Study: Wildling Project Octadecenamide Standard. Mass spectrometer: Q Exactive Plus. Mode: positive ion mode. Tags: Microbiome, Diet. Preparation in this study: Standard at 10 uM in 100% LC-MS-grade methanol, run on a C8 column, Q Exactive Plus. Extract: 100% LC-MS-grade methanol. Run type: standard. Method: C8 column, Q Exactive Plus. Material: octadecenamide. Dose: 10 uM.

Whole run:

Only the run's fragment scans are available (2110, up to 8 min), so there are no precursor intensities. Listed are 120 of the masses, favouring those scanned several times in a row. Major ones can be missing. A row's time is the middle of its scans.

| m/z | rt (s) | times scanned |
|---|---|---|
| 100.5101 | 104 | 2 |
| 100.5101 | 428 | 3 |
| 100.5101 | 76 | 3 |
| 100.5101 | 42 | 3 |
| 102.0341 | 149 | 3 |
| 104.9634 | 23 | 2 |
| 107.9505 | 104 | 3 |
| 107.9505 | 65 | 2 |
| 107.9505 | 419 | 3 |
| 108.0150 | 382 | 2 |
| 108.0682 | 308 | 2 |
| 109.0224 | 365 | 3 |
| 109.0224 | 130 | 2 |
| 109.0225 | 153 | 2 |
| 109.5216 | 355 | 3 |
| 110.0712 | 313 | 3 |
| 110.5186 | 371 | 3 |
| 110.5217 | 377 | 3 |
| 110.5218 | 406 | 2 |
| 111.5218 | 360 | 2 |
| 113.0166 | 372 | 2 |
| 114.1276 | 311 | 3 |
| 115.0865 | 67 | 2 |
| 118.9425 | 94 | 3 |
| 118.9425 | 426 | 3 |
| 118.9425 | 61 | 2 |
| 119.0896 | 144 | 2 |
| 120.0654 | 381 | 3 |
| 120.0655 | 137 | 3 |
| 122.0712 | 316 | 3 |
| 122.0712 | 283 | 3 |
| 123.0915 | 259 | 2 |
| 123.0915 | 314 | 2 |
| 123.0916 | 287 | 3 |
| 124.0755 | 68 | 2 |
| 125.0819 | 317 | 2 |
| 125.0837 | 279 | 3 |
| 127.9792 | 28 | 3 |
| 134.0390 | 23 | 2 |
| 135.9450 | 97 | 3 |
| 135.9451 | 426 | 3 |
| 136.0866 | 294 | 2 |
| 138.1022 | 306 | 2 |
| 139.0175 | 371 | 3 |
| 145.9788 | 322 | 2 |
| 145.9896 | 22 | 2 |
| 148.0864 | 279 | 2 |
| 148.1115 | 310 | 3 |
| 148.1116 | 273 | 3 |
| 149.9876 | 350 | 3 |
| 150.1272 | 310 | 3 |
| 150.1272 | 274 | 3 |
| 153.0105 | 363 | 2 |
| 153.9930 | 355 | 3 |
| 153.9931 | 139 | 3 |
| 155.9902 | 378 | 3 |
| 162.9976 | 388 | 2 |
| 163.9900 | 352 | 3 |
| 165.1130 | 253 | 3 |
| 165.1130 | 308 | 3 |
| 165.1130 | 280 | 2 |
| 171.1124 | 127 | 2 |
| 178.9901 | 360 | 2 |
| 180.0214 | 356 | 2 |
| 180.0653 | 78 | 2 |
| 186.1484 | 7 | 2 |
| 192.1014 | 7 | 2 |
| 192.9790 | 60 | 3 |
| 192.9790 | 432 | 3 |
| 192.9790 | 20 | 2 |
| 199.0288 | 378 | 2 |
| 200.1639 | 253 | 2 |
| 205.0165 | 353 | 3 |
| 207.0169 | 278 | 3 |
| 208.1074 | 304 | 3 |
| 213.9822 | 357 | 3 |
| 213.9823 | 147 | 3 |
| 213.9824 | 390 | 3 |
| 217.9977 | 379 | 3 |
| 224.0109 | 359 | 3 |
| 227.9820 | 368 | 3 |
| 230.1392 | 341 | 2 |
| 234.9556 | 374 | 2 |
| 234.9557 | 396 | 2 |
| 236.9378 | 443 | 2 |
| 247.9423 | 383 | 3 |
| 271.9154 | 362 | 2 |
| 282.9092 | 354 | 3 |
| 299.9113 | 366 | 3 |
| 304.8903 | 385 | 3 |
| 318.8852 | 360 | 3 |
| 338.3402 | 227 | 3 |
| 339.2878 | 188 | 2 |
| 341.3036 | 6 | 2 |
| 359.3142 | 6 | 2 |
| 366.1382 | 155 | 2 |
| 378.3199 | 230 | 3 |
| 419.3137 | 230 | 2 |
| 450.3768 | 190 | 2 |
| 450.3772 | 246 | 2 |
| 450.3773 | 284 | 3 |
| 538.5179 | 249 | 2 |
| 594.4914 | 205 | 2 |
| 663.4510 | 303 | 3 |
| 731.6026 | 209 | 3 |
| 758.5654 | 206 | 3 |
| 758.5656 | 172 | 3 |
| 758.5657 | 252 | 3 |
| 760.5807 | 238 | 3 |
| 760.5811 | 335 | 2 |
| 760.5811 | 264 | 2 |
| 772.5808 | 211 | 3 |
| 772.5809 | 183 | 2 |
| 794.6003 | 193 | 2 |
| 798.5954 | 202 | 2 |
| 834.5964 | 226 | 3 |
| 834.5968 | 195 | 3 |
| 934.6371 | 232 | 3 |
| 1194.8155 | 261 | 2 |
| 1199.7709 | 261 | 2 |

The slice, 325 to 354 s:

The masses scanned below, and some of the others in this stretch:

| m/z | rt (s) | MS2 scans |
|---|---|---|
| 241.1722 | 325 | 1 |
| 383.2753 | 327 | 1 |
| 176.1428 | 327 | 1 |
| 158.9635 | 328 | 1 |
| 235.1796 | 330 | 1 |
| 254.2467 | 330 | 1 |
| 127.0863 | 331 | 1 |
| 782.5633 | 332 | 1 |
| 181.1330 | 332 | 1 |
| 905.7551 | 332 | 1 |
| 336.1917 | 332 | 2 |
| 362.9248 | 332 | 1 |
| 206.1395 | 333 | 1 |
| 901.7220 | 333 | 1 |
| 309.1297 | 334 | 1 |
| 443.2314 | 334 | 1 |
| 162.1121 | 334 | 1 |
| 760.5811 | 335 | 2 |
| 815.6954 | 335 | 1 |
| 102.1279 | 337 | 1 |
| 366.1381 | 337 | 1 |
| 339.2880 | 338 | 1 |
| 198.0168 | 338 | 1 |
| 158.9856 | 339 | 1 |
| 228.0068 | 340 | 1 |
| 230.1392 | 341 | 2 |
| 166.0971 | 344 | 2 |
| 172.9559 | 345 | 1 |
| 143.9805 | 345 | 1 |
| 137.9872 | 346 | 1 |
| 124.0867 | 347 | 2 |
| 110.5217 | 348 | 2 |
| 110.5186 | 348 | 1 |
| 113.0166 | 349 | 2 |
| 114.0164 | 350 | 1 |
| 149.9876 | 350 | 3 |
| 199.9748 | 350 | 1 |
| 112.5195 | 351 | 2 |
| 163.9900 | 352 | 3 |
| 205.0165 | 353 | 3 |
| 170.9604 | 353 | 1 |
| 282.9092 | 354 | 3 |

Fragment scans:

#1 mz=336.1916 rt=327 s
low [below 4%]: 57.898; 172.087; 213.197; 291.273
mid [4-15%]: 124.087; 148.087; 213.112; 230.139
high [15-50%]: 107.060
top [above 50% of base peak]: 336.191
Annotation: Ion C18H22N7+, likely [M+H]+ of C18H21N7; structure open. Estimated probability 0.82.
Fragment ions: 336.191 C18H22N7+ precursor; 213.112 C12H13N4+; 172.087 C10H10N3+; 148.087 C8H10N3+; 124.087 C6H10N3+; 107.060 C6H7N2+

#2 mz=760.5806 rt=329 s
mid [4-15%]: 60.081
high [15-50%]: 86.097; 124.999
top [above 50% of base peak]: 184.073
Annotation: phosphatidylcholine; PC 34:1; C42H82NO8P; [M+H]+. Only the total of carbons and double bonds is known.
Fragment ions: 184.073 C5H15NO4P+; 124.999 C2H6O4P+; 86.097 C5H12N+; 60.081 C3H10N+

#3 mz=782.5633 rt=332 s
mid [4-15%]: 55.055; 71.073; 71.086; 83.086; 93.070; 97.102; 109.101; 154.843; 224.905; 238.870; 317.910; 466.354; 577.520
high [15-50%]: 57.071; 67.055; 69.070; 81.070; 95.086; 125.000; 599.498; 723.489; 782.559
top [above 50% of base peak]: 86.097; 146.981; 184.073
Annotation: Comes out with scan 2, and the two masses fit one molecule, C42H82NO8P, as [M+H]+ there and [M+Na]+ here. The ion is then C42H82NNaO8P+.
Fragment ions: 782.559 C42H82NNaO8P+ precursor; 599.498 C37H68NaO4+; 577.520 C37H69O4+; 146.981 C2H5NaO4P+; 109.101 C8H13+; 97.102 C7H13+; 95.086 C7H11+; 93.070 C7H9+; 86.097 C5H12N+; 83.086 C6H11+; 81.070 C6H9+; 71.086 C5H11+; 69.070 C5H9+; 67.055 C5H7+; 57.071 C4H9+; 55.055 C4H7+

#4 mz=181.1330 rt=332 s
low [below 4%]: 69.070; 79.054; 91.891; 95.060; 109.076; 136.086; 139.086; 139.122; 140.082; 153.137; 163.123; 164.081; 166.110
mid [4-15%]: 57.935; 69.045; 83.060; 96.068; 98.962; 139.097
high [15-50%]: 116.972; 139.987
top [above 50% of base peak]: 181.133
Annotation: Ion formula probably C10H17N2O+.

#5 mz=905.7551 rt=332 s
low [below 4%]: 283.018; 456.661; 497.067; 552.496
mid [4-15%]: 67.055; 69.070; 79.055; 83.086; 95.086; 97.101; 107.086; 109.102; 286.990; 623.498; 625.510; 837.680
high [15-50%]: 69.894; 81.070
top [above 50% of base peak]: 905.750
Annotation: Low-mass fragments fit 109.102 C8H13+, 107.086 C8H11+, 97.101 C7H13+, 95.086 C7H11+, 83.086 C6H11+, 81.070 C6H9+, 79.055 C6H7+, 69.070 C5H9+, 67.055 C5H7+. No formula scored well. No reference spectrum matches.

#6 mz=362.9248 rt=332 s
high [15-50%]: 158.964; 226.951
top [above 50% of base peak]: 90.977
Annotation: Reads as salt cluster ion. Estimated probability 0.80.

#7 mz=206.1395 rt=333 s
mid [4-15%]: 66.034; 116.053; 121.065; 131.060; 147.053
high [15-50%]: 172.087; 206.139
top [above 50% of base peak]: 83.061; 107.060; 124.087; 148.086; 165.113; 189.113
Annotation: Ion formula C10H16N5+; adduct and structure open. Estimated probability 1.00.
Fragment ions: 206.139 C10H16N5+ precursor; 189.113 C10H13N4+ (loss of NH3); 165.113 C8H13N4+ (loss of C2H3N); 148.086 C8H10N3+ (loss of C2H6N2); 131.060 C8H7N2+ (loss of C2H9N3); 124.087 C6H10N3+ (loss of C4H6N2); 107.060 C6H7N2+ (loss of C4H9N3); 83.061 C4H7N2+; 66.034 C4H4N+

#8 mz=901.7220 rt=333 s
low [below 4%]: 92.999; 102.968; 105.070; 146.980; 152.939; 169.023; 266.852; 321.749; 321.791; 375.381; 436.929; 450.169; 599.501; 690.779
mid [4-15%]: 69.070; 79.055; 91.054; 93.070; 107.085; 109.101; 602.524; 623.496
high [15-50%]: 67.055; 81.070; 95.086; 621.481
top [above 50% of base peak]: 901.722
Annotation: Ion formula probably C57H98NaO6+.
Fragment ions: 901.722 C57H98NaO6+ precursor; 109.101 C8H13+; 107.085 C8H11+; 105.070 C8H9+; 95.086 C7H11+; 93.070 C7H9+; 91.054 C7H7+; 81.070 C6H9+; 79.055 C6H7+; 69.070 C5H9+; 67.055 C5H7+

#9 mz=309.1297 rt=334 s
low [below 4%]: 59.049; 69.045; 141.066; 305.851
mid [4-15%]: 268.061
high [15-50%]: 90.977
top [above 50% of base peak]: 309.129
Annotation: Low-mass fragments fit 141.066 C6H9N2O2+, 69.045 C3H5N2+, 59.049 C3H7O+. No formula scored well. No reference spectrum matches.

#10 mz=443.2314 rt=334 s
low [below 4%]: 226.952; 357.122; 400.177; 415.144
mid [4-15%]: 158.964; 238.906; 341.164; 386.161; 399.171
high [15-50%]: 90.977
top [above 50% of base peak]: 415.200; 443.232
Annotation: Ion formula C28H31N2O3+; adduct and structure open. Estimated probability 0.99.
Fragment ions: 443.232 C28H31N2O3+ precursor; 415.200 C26H27N2O3+ (loss of C2H4); 399.171 C25H23N2O3+ (loss of C3H8); 386.161 C24H22N2O3+•; 357.122 C22H17N2O3+ (loss of C6H14); 341.164 C23H21N2O+

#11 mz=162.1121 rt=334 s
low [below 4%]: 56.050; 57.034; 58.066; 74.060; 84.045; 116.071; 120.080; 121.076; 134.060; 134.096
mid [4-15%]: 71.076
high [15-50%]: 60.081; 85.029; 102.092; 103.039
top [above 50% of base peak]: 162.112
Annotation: Ion formula C7H16NO3+; adduct and structure open. Estimated probability 1.00. Class: Organonitrogen compounds.
Fragment ions: 162.112 C7H16NO3+ precursor; 116.071 C5H10NO2+ (loss of C2H6O); 103.039 C4H7O3+ (loss of C3H9N); 102.092 C5H12NO+ (loss of C2H4O2); 85.029 C4H5O2+; 84.045 C4H6NO+; 74.060 C3H8NO+ (loss of C4H8O2); 60.081 C3H10N+; 58.066 C3H8N+; 57.034 C3H5O+; 56.050 C3H6N+

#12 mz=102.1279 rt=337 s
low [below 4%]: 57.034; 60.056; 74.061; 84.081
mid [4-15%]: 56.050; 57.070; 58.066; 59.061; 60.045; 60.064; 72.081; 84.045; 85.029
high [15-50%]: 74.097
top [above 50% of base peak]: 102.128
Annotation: [M+H]+ of C6H15N; best candidate, uncertain: Triethylamine, CCN(CC)CC. Estimated probability 0.59. Class: Organonitrogen compounds.
Chance of each structure for C6H15N [M+H]+: Triethylamine, CCN(CC)CC 59%; N,N-dimethylbutylamine, CCCCN(C)C 4%; hexylamine, CCCCCCN 3%; other 34%
Fragment ions: 102.128 C6H16N+ precursor; 74.097 C4H12N+ (loss of C2H4); 72.081 C4H10N+ (loss of C2H6); 58.066 C3H8N+ (loss of C3H8); 57.070 C4H9+ (loss of C2H7N)

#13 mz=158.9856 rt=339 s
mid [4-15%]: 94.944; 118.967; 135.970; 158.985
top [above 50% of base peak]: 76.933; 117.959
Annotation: Reads as inorganic or metal-containing ion. Estimated probability 0.80.

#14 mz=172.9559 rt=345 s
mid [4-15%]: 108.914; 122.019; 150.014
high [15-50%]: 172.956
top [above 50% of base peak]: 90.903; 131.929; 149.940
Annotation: Reads as inorganic or metal-containing ion. Estimated probability 0.80.

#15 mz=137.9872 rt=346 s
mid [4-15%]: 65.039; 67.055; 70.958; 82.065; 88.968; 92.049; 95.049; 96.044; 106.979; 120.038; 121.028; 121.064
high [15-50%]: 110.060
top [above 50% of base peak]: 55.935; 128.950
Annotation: Reads as inorganic or metal-containing ion. Estimated probability 0.80.

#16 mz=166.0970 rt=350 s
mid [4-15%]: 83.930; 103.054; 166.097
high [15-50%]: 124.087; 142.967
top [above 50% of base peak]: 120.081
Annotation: Ion C8H12N3O+, likely [M+H]+ of C8H11N3O; structure open.

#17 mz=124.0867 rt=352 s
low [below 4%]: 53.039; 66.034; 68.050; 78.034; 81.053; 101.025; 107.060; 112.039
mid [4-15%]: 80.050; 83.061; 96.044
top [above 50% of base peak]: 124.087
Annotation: Ion formula C6H10N3+; adduct and structure open. Estimated probability 1.00. Class: Diazines.
Fragment ions: 124.087 C6H10N3+ precursor; 107.060 C6H7N2+ (loss of NH3); 83.061 C4H7N2+ (loss of C2H3N); 80.050 C5H6N+ (loss of CH4N2); 78.034 C5H4N+ (loss of CH6N2); 68.050 C4H6N+ (loss of C2H4N2); 66.034 C4H4N+ (loss of C2H6N2); 53.039 C4H5+ (loss of C2H5N3)

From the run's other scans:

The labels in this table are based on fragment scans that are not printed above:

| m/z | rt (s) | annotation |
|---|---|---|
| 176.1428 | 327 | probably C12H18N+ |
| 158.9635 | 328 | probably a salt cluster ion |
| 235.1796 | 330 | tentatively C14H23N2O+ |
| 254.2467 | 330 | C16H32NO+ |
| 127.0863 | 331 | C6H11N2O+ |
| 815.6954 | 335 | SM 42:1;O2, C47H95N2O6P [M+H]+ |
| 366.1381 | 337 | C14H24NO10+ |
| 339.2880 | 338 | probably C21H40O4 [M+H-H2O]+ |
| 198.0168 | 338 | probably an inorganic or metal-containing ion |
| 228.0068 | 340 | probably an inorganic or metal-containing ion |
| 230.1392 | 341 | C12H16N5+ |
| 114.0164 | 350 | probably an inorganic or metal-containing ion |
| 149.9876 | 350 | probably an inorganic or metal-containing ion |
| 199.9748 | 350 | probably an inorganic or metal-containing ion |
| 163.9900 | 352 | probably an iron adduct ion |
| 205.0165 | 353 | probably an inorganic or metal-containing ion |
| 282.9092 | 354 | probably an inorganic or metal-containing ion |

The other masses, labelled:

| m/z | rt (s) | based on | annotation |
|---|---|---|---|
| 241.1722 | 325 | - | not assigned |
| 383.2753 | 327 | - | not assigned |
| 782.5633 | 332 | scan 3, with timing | probably [M+Na]+ of the molecule that gives 760.5811 (PC 34:1) |
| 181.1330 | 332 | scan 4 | tentatively C10H17N2O+ |
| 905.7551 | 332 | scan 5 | not assigned |
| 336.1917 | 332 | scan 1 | probably C18H21N7 [M+H]+ |
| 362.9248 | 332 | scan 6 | probably a salt cluster ion |
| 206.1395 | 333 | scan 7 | C10H16N5+ |
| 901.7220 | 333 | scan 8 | tentatively C57H98NaO6+ |
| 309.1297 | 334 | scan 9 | not assigned |
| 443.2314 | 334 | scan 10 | C28H31N2O3+ |
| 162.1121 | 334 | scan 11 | C7H16NO3+ |
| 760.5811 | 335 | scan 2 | PC 34:1, C42H82NO8P [M+H]+ |
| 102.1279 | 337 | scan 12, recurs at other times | tentatively Triethylamine, C6H15N [M+H]+, usually a lab contaminant (perhaps background, or a peak's tail) |
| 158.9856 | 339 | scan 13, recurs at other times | probably an inorganic or metal-containing ion (perhaps background, or a peak's tail) |
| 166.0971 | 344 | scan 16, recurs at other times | probably C8H11N3O [M+H]+ (perhaps background, or a peak's tail) |
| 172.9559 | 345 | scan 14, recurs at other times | probably an inorganic or metal-containing ion (perhaps background, or a peak's tail) |
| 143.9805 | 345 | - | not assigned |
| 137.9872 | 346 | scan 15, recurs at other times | probably an inorganic or metal-containing ion (perhaps background, or a peak's tail) |
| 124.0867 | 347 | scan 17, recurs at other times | C6H10N3+ (perhaps background, or a peak's tail) |
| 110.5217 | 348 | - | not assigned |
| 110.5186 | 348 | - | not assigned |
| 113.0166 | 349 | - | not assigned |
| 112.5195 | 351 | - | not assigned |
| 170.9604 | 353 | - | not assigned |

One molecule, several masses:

- At 335 s, 2 masses probably come from one molecule, PC 34:1 (C42H82NO8P): 760.5811 [M+H]+ and 782.5633 [M+Na]+.